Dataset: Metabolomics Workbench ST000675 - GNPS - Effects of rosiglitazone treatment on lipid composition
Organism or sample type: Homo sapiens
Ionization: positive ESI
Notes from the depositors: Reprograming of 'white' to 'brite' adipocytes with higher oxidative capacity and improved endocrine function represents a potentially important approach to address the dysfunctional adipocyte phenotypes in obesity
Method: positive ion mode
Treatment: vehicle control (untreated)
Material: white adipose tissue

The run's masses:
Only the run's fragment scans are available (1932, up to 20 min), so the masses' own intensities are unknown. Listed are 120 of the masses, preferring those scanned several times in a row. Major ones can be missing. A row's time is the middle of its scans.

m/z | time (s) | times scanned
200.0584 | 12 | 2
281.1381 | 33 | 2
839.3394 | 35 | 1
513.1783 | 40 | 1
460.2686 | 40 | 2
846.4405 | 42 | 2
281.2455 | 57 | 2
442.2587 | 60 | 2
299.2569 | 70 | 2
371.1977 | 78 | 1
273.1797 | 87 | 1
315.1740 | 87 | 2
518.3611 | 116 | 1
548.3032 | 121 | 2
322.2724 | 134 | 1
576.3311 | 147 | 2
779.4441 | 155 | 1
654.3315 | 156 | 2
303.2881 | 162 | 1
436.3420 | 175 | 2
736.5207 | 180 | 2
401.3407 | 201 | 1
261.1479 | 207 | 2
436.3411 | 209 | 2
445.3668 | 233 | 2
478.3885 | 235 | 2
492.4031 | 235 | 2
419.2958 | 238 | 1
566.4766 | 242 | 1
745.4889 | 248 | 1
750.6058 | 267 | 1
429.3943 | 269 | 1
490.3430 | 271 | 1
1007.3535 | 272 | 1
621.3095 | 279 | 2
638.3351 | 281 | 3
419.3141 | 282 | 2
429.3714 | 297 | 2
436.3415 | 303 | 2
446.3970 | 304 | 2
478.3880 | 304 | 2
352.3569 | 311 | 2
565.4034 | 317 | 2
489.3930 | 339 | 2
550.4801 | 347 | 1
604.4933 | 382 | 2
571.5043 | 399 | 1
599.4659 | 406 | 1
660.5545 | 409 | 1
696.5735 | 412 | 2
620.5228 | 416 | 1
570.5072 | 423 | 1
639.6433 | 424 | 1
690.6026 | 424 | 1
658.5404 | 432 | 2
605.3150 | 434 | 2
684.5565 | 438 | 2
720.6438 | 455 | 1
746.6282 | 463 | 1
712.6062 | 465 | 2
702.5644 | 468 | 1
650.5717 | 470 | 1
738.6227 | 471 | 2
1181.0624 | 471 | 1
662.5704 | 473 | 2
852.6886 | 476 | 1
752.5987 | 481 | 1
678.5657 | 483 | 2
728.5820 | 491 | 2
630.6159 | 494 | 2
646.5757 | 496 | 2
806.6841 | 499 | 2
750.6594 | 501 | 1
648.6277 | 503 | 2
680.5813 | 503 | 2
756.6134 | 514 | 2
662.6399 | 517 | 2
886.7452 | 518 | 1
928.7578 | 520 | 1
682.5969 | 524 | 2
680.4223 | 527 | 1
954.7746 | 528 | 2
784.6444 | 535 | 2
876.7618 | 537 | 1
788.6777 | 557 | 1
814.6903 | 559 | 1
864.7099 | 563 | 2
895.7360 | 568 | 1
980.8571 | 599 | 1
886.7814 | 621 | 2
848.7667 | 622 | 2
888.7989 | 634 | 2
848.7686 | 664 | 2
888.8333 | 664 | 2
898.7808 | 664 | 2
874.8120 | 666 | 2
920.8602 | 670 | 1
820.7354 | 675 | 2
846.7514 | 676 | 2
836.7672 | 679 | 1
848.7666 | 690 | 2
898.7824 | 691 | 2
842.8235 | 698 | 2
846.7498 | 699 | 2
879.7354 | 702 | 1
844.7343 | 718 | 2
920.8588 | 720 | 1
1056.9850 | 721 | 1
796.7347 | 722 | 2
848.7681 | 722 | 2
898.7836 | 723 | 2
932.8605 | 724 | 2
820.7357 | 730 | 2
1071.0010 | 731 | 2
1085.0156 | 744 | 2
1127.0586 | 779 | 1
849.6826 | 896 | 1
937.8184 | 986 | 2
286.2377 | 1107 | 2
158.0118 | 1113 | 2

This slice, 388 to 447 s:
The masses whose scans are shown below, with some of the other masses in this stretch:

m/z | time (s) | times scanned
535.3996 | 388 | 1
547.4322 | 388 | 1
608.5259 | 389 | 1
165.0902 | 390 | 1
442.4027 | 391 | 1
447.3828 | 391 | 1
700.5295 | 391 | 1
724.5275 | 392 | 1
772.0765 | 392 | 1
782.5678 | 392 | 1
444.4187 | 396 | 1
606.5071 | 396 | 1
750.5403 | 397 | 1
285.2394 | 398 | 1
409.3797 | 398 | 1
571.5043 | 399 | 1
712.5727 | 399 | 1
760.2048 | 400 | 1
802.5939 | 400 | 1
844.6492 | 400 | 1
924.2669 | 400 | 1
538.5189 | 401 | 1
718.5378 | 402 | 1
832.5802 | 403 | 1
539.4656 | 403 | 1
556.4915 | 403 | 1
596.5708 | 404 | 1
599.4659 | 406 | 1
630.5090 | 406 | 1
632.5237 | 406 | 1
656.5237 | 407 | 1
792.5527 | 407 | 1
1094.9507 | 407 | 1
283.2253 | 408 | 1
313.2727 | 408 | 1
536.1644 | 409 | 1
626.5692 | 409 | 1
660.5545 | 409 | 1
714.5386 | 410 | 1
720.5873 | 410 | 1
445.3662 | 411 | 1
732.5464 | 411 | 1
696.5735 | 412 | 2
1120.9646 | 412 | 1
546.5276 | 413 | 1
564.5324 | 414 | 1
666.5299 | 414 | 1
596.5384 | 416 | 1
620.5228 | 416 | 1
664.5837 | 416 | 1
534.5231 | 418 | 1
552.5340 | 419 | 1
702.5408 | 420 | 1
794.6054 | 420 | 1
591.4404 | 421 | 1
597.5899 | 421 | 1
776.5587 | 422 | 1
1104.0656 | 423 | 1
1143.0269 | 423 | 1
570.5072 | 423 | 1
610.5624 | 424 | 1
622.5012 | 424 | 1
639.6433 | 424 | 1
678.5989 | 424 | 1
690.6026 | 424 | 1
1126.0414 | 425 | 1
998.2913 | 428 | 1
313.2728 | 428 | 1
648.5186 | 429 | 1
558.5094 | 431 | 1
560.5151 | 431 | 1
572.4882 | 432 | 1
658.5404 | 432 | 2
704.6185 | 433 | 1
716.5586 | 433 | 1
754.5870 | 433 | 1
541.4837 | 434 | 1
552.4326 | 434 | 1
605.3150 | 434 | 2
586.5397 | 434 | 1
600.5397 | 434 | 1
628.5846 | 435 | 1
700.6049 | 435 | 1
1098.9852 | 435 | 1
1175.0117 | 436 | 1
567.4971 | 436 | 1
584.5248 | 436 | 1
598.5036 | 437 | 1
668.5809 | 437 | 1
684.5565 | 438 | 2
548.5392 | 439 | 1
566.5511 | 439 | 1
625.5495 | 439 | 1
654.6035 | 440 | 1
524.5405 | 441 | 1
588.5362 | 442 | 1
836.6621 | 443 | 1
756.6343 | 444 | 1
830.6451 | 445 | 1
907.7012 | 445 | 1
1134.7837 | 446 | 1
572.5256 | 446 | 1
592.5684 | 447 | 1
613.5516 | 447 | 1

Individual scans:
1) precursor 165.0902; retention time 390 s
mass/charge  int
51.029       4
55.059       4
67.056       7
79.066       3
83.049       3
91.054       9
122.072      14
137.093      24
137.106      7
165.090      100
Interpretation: No confident formula. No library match.

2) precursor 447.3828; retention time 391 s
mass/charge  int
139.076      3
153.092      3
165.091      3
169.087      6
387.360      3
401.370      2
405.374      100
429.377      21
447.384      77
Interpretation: C29H51O3+; most likely C29H50O3 as [M+H]+. No structure assigned. Estimated probability 0.83.
Ranked candidates for C29H50O3 [M+H]+:
- CC1=C(C)C(=O)C2(CCC(C)CCCC(C)CCCC(C)CCCC(C)C)OC2(C)C1=O 10%
- CC1=C(C)C(C)(O)C(=O)C2=C1OC(C)(CCCC(C)CCCC(C)CCCC(C)C)CC2 5%
- Tocopherylquinone, CC1=C(C)C(=O)C(CCC(C)(O)CCCC(C)CCCC(C)CCCC(C)C)=C(C)C1=O 5%
- CC1=C(C)C2(O)OC(C)(CCCC(C)CCCC(C)CCCC(C)C)CCC2=C(C)C1=O 4%
- something else 76%
Fragment ions:
- 169.087 C9H13O3+
- 405.374 C27H49O2+ loss of C2H2O
- 447.384 C29H51O3+ (precursor)

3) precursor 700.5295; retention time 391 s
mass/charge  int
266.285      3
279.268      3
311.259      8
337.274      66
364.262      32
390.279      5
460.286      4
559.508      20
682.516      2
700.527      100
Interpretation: Tentatively the lipid PE O-34:3 (C39H74NO7P, [M+H]+). Estimated probability 0.57.
Fragment ions:
- 266.285 C18H36N+
- 279.268 C19H35O+
- 311.259 C19H35O3+
- 337.274 C21H37O3+
- 390.279 C20H41NO4P+
- 460.286 C23H43NO6P+
- 559.508 C37H67O3+ loss of C2H8NO4P
- 700.527 C39H75NO7P+ (precursor)

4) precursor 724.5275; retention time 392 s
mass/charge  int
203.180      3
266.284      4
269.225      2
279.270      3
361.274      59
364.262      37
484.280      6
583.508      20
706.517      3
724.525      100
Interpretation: Tentatively the lipid PE O-36:5 (C41H74NO7P, [M+H]+). Estimated probability 0.59.
Fragment ions:
- 203.180 C15H23+
- 266.284 C18H36N+
- 269.225 C20H29+
- 279.270 C19H35O+
- 361.274 C23H37O3+
- 484.280 C25H43NO6P+
- 583.508 C39H67O3+ loss of C2H8NO4P
- 706.517 C41H73NO6P+ loss of H2O
- 724.525 C41H75NO7P+ (precursor)

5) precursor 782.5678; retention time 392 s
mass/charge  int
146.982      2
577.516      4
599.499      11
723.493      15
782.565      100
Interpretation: Likely the lipid PC 34:1 (C42H82NO8P, [M+Na]+). Estimated probability 0.81.
Fragment ions:
- 146.982 C2H5NaO4P+
- 723.493 C39H73NaO8P+ loss of C3H9N
- 782.565 C42H82NNaO8P+ (precursor)

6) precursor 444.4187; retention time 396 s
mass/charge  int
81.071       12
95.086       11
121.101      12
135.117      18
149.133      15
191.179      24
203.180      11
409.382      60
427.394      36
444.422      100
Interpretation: C30H54NO+; most likely C30H50O as [M+NH4]+. No structure assigned. Estimated probability 0.86. Class: Prenol lipids.
Fragment ions:
- 95.086 C7H11+
- 121.101 C9H13+
- 135.117 C10H15+
- 149.133 C11H17+
- 191.179 C14H23+
- 203.180 C15H23+
- 409.382 C30H49+ loss of H2O + NH3
- 427.394 C30H51O+ loss of NH3
- 444.422 C30H54NO+ (precursor)

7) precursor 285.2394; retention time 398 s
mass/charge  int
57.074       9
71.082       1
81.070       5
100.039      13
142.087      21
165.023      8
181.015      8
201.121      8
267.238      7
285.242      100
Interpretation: Ion formula probably C17H33O3+. May be an in-source fragment.

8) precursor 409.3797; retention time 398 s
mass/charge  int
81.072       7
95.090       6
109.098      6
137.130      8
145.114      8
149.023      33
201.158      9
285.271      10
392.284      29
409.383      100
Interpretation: Comes out with scan 6, and together they fit one molecule, C30H50O, as [M+NH4]+ there and [M+H-H2O]+ here. That would make the ion C30H49+.

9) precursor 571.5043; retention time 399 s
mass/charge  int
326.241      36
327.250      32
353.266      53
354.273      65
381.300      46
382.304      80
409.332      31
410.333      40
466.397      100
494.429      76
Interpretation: Composition C33H67N2O5+; not identified further. Another ion of the same compound would help confirm this.

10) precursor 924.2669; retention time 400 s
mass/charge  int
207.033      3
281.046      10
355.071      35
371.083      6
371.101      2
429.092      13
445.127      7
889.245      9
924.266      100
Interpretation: Reads as siloxane background ion. Estimated probability 0.95.

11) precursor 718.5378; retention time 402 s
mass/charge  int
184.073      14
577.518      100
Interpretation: Ion formula probably C39H77NO8P+. Estimated probability 0.80. Class: Glycerophospholipids.
Fragment ions:
- 184.073 C5H15NO4P+
- 577.518 C37H69O4+ loss of C2H8NO4P

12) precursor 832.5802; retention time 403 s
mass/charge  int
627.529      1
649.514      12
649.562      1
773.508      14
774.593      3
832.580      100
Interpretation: Ion formula probably C48H83NO8P+. Estimated probability 0.74.
Fragment ions:
- 773.508 C45H74O8P+ loss of C3H9N
- 832.580 C48H83NO8P+ (precursor)

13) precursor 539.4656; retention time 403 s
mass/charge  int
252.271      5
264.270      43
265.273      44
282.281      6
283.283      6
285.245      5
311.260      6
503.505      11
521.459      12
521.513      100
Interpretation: Ion formula probably C33H63O5+. Much of the strong signal is not assigned to this ion.

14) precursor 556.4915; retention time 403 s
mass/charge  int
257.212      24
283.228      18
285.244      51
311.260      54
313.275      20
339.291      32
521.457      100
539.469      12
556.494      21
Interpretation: diacylglycerol; DG 30:1; C33H62O5; [M+NH4]+.
Fragment ions:
- 257.212 C15H29O3+
- 283.228 C17H31O3+
- 285.244 C17H33O3+
- 311.260 C19H35O3+
- 313.275 C19H37O3+
- 339.291 C21H39O3+
- 521.457 C33H61O4+ loss of H2O + NH3
- 539.469 C33H63O5+ loss of NH3
- 556.494 C33H66NO5+ (precursor)

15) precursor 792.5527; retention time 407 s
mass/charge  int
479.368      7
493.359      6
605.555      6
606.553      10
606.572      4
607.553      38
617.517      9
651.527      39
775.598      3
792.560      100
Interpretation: Ion formula probably C45H79NO8P+. Estimated probability 0.61.

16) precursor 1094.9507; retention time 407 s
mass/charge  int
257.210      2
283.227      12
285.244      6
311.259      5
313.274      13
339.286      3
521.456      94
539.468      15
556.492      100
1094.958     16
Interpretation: Comes out with scan 14, and together they fit one molecule, C33H62O5, as [M+NH4]+ there and [2M+NH4]+ here. That would make the ion C66H128NO10+.

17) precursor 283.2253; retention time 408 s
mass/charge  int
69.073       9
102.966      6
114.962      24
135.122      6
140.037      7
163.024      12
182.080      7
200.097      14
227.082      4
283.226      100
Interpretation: Ion formula probably C17H31O3+. This spectrum alone may not be enough to confirm it.

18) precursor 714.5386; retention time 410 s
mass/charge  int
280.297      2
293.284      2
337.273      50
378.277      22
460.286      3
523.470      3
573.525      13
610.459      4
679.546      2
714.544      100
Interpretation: Ion formula probably C40H77NO7P+.
Fragment ions:
- 293.284 C20H37O+
- 337.273 C21H37O3+
- 523.470 C33H63O4+ loss of C7H14NO3P
- 573.525 C38H69O3+ loss of C2H8NO4P
- 610.459 C35H65NO5P+ loss of C5H12O2
- 714.544 C40H77NO7P+ (precursor)

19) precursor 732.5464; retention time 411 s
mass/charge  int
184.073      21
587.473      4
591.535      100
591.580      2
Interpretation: Ion formula probably C40H79NO8P+. Estimated probability 0.72.
Fragment ions:
- 184.073 C5H15NO4P+
- 591.535 C38H71O4+ loss of C2H8NO4P

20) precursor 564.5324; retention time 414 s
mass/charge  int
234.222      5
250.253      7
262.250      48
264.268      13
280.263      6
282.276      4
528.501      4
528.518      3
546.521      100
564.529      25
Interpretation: Tentatively the lipid Cer 36:2;O2 (C36H69NO3, [M+H]+). Estimated probability 0.58.
Fragment ions:
- 234.222 C16H28N+
- 250.253 C17H32N+
- 264.268 C18H34N+
- 280.263 C18H34NO+
- 546.521 C36H68NO2+ loss of H2O
- 564.529 C36H70NO3+ (precursor)

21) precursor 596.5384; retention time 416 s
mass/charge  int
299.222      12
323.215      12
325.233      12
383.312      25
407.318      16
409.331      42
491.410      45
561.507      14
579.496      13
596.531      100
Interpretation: No confident formula. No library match.

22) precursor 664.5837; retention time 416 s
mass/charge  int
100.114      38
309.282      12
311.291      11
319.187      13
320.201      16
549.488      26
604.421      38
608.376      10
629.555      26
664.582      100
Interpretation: Ion formula probably C41H78NO5+.

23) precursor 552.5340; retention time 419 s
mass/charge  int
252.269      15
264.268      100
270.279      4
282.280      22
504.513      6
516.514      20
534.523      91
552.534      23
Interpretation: Lipid: Cer 18:1;O2/17:0 (C35H69NO3, [M+H]+). Double-bond positions are not determined.
Fragment ions:
- 252.269 C17H34N+
- 264.268 C18H34N+
- 282.280 C18H36NO+
- 504.513 C34H66NO+ loss of CH4O2
- 516.514 C35H66NO+ loss of 2 H2O
- 534.523 C35H68NO2+ loss of H2O
- 552.534 C35H70NO3+ (precursor)

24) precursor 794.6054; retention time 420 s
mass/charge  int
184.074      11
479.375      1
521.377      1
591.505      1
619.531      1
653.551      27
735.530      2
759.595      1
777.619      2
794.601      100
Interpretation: C46H85NO7P+; most likely C46H84NO7P as [M+H]+. No structure assigned. Estimated probability 0.82. Class: Glycerophospholipids.
Fragment ions:
- 184.074 C5H15NO4P+
- 735.530 C43H76O7P+ loss of C3H9N
- 794.601 C46H85NO7P+ (precursor)

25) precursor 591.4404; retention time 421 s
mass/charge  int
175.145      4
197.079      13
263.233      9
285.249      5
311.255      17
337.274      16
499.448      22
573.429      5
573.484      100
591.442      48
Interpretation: Ion formula probably C34H64KO5+. Another ion of the same compound would help confirm this.

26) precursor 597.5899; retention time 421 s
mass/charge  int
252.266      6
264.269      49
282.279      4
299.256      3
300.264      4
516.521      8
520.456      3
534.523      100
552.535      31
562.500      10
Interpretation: Likely the lipid Cer 37:1;O2 (C37H73NO3, [M+NH4]+). Estimated probability 0.81.
Fragment ions:
- 264.269 C18H34N+
- 282.279 C18H36NO+
- 534.523 C35H68NO2+
- 552.535 C35H70NO3+ loss of C2H7N

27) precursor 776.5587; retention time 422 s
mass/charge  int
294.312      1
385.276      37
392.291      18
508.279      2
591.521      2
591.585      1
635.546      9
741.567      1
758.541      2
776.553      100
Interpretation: Tentatively the lipid PE O-40:7 (C45H78NO7P, [M+H]+). Estimated probability 0.51.
Fragment ions:
- 385.276 C25H37O3+
- 392.291 C20H43NO4P+
- 508.279 C27H43NO6P+
- 776.553 C45H79NO7P+ (precursor)

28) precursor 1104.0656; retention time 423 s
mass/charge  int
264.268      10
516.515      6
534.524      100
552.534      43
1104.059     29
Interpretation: Appears at about the same time as scan 23, and together they fit one molecule, C35H69NO3, as [M+H]+ there and [2M+H]+ here. That would make the ion C70H139N2O6+.

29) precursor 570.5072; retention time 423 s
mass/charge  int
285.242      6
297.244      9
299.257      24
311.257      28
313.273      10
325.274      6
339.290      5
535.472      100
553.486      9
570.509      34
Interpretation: diacylglycerol; DG 31:1; C34H64O5; [M+NH4]+.
Fragment ions:
- 285.242 C17H33O3+
- 297.244 C18H33O3+
- 299.257 C18H35O3+
- 311.257 C19H35O3+
- 313.273 C19H37O3+
- 325.274 C20H37O3+
- 339.290 C21H39O3+
- 535.472 C34H63O4+ loss of H2O + NH3
- 553.486 C34H65O5+ loss of NH3
- 570.509 C34H68NO5+ (precursor)

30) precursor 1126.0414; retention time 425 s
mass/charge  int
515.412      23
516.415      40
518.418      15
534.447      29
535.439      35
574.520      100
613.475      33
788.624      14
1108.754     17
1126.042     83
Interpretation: Ion formula probably C70H138N2NaO6+. Another ion of the same compound would help confirm this.

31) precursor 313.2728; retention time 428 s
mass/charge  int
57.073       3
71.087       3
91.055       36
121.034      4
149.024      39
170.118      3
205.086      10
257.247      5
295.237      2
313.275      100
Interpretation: Fragments with one fitting formula: 91.055 C7H7+. Often a marker: 91.055 (benzyl or tropylium); isomers are possible. No confident formula. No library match.

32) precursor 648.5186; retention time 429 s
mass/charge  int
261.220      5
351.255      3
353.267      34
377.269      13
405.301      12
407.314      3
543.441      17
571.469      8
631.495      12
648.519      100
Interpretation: Ion formula probably C39H70NO6+.
Fragment ions:
- 261.220 C18H29O+
- 353.267 C21H37O4+
- 377.269 C23H37O4+
- 405.301 C25H41O4+
- 407.314 C25H43O4+
- 543.441 C35H59O4+ loss of C4H11NO2
- 571.469 C37H63O4+ loss of C2H7NO2
- 631.495 C39H67O6+ loss of NH3
- 648.519 C39H70NO6+ (precursor)

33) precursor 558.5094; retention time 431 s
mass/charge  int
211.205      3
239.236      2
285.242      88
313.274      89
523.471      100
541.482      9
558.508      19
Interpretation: diacylglycerol; DG 14:0_16:0; C33H64O5; [M+NH4]+.
Fragment ions:
- 285.242 C17H33O3+
- 313.274 C19H37O3+
- 523.471 C33H63O4+ loss of H2O + NH3
- 541.482 C33H65O5+ loss of NH3
- 558.508 C33H68NO5+ (precursor)

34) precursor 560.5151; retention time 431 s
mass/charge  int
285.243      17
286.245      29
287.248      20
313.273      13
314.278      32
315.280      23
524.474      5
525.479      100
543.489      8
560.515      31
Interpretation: Ion formula probably C33H68NO5+. What was isolated is the M+2 isotope of that ion. Estimated probability 0.78.

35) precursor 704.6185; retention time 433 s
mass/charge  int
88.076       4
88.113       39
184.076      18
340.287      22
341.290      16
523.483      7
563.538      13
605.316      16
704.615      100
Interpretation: Ranked ion formulas (unconfirmed): C44H82NO5+, score 0.55. Under C44H82NO5+: peaks explained: 563.538 C37H71O3+, 340.287 C20H38NO3+, 184.076 C12H10NO+. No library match.

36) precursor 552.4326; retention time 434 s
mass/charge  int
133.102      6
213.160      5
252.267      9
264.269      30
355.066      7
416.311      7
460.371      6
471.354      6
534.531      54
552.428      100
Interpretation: Fragments with one fitting formula: 133.102 C10H13+. No confident formula. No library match.

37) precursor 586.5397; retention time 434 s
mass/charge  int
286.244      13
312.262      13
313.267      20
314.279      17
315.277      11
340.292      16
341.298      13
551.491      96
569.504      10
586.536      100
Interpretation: Composition C35H72NO5+; not identified further.

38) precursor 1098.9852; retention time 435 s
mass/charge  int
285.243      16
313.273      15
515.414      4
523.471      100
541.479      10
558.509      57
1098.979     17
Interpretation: Appears at about the same time as scan 33, and together they fit one molecule, C33H64O5, as [M+NH4]+ there and [2M+NH4]+ here. So this ion is probably C66H132NO10+.

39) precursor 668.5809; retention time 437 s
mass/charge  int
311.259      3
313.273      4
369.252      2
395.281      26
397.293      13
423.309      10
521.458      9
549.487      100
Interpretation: Ion formula probably C40H78NO6+.
Fragment ions:
- 397.293 C23H41O5+
- 521.458 C33H61O4+ loss of C7H17NO2
- 549.487 C35H65O4+ loss of C5H13NO2

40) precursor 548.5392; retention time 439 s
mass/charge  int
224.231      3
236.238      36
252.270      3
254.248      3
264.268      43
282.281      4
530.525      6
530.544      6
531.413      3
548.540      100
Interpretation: Composition C36H70NO2+; not identified further. Estimated probability 1.00. Class: Sphingolipids.
Fragment ions:
- 236.238 C16H30N+
- 252.270 C17H34N+
- 254.248 C16H32NO+
- 264.268 C18H34N+
- 282.281 C18H36NO+
- 548.540 C36H70NO2+ (precursor)

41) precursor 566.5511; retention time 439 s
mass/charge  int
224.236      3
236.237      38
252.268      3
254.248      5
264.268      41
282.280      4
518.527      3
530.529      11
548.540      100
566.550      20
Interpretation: Lipid: Cer 36:1;O2 (C36H71NO3, [M+H]+).
Fragment ions:
- 236.237 C16H30N+
- 254.248 C16H32NO+
- 264.268 C18H34N+
- 282.280 C18H36NO+
- 530.529 C36H68NO+ loss of 2 H2O
- 548.540 C36H70NO2+ loss of H2O
- 566.550 C36H72NO3+ (precursor)

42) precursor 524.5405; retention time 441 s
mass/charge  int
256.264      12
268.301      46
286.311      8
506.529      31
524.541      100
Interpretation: C34H70NO2+; most likely C34H69NO2 as [M+H]+. No structure assigned. Estimated probability 0.99.
Fragment ions:
- 256.264 C16H34NO+
- 268.301 C18H38N+
- 286.311 C18H40NO+
- 506.529 C34H68NO+ loss of H2O
- 524.541 C34H70NO2+ (precursor)

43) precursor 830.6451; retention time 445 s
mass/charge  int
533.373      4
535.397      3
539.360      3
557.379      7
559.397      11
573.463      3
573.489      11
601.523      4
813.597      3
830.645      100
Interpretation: Tentatively the lipid HexCer 42:3;O2 (C48H89NO8, [M+Na]+). Another ion of the same compound would help confirm this. Estimated probability 0.66.
Fragment ions:
- 539.360 C30H51O8+
- 557.379 C32H54NaO6+
- 559.397 C32H56NaO6+
- 601.523 C39H69O4+
- 830.645 C48H89NNaO8+ (precursor)

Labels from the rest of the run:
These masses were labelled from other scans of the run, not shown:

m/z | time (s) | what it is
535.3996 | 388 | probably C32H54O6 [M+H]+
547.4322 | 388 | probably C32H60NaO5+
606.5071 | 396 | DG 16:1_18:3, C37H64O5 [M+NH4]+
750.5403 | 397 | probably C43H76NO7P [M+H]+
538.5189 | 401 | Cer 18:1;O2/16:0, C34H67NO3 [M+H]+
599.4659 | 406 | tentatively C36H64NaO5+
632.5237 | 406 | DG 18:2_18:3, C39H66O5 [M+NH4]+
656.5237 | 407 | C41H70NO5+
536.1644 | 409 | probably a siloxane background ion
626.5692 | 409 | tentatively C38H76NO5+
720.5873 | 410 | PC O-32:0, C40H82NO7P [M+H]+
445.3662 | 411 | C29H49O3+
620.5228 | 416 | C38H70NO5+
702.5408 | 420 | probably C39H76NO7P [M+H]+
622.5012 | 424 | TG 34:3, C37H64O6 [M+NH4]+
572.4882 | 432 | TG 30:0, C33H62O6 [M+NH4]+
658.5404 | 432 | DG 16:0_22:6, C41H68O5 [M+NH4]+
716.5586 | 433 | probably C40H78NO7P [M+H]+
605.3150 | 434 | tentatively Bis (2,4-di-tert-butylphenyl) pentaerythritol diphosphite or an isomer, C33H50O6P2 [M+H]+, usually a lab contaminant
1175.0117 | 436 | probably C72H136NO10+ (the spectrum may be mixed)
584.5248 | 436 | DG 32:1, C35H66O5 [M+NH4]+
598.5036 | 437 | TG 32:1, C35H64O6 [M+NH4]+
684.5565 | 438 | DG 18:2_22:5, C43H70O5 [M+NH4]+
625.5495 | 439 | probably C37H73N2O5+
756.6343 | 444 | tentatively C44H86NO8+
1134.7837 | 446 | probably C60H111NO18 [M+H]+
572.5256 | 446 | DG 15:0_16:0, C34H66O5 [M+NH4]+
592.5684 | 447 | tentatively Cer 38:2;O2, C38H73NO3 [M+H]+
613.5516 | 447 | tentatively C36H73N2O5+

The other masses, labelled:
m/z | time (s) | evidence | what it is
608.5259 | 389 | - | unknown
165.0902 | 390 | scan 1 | unknown
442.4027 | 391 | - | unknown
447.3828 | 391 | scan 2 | probably C29H50O3 [M+H]+
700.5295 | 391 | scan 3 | tentatively PE O-34:3, C39H74NO7P [M+H]+
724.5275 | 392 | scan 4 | tentatively PE O-36:5, C41H74NO7P [M+H]+
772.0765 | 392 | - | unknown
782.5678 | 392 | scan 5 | likely PC 34:1, C42H82NO8P [M+Na]+
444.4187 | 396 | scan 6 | probably C30H50O [M+NH4]+
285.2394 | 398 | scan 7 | tentatively C17H33O3+
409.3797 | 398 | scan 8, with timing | probably [M+H-H2O]+ of the molecule that gives 444.4187 (C30H50O)
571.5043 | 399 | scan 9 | probably C33H67N2O5+
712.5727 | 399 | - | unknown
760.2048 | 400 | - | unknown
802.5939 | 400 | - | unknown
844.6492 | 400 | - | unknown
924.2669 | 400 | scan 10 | probably a siloxane background ion
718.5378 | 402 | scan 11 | tentatively C39H77NO8P+
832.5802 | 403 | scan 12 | tentatively C48H83NO8P+
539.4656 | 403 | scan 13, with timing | probably [M+H]+ of the molecule that gives 556.4915 (DG 30:1)
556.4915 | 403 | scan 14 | DG 30:1, C33H62O5 [M+NH4]+
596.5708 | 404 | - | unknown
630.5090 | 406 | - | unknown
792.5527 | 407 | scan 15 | tentatively C45H79NO8P+
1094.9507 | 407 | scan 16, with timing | probably [2M+NH4]+ of the molecule that gives 556.4915 (DG 30:1)
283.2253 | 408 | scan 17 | tentatively C17H31O3+
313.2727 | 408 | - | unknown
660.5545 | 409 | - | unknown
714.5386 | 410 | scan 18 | tentatively C40H77NO7P+
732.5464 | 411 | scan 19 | tentatively C40H79NO8P+
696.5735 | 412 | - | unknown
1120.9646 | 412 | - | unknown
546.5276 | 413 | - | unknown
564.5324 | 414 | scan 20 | tentatively Cer 36:2;O2, C36H69NO3 [M+H]+
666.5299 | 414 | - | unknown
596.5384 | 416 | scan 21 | unknown
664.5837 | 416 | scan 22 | tentatively C41H78NO5+
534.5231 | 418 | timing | probably [M+H-H2O]+ of the molecule that gives 552.5340 (Cer 18:1;O2/17:0)
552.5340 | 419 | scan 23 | Cer 18:1;O2/17:0, C35H69NO3 [M+H]+
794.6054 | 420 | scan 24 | probably C46H84NO7P [M+H]+
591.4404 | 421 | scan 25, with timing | probably [M+K]+ of the molecule that gives 570.5072 (DG 31:1)
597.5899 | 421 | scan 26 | likely Cer 37:1;O2, C37H73NO3 [M+NH4]+
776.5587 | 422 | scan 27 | tentatively PE O-40:7, C45H78NO7P [M+H]+
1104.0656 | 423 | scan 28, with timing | probably [2M+H]+ of the molecule that gives 552.5340 (Cer 18:1;O2/17:0)
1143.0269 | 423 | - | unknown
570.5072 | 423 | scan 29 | DG 31:1, C34H64O5 [M+NH4]+
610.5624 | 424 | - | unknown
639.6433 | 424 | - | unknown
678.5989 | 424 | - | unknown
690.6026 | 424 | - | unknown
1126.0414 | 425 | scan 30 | tentatively C70H138N2NaO6+
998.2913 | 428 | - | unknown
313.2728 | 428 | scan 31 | unknown
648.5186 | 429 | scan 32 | tentatively C39H70NO6+
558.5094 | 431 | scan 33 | DG 14:0_16:0, C33H64O5 [M+NH4]+
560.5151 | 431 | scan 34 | perhaps an isotope peak of C33H68NO5+
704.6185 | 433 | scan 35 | unknown
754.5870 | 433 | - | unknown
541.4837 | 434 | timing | probably [M+H]+ of the molecule that gives 558.5094 (DG 14:0_16:0)
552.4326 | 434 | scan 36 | unknown
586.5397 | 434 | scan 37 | probably C35H72NO5+
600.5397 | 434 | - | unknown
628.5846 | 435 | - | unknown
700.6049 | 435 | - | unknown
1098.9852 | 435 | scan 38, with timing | probably [2M+NH4]+ of the molecule that gives 558.5094 (DG 14:0_16:0)
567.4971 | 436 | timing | probably [M+H]+ of the molecule that gives 584.5248 (DG 32:1)
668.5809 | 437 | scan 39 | tentatively C40H78NO6+
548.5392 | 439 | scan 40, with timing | probably [M+H-H2O]+ of the molecule that gives 566.5511 (Cer 36:1;O2)
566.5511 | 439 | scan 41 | Cer 36:1;O2, C36H71NO3 [M+H]+
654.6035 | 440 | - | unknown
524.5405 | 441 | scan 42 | probably C34H69NO2 [M+H]+
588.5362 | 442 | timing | probably [M+Na]+ of the molecule that gives 566.5511 (Cer 36:1;O2)
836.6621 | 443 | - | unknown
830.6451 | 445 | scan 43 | tentatively HexCer 42:3;O2, C48H89NO8 [M+Na]+
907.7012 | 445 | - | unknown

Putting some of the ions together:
- At 396 s, 2 masses probably come from one molecule, C30H50O: 444.4187 [M+NH4]+ and 409.3797 [M+H-H2O]+.
- At 403 s, 3 masses probably come from one molecule, DG 30:1 (C33H62O5): 556.4915 [M+NH4]+, 539.4656 [M+H]+ and 1094.9507 [2M+NH4]+.
- At 419 s, 3 masses probably come from one molecule, Cer 18:1;O2/17:0 (C35H69NO3): 552.5340 [M+H]+, 534.5231 [M+H-H2O]+ and 1104.0656 [2M+H]+.
- At 423 s, 2 masses probably come from one molecule, DG 31:1 (C34H64O5): 570.5072 [M+NH4]+ and 591.4404 [M+K]+.
- At 431 s, 3 masses probably come from one molecule, DG 14:0_16:0 (C33H64O5): 558.5094 [M+NH4]+, 541.4837 [M+H]+ and 1098.9852 [2M+NH4]+.
- At 436 s, 2 masses probably come from one molecule, DG 32:1 (C35H66O5): 584.5248 [M+NH4]+ and 567.4971 [M+H]+.
- At 439 s, 3 masses probably come from one molecule, Cer 36:1;O2 (C36H71NO3): 566.5511 [M+H]+, 588.5362 [M+Na]+ and 548.5392 [M+H-H2O]+.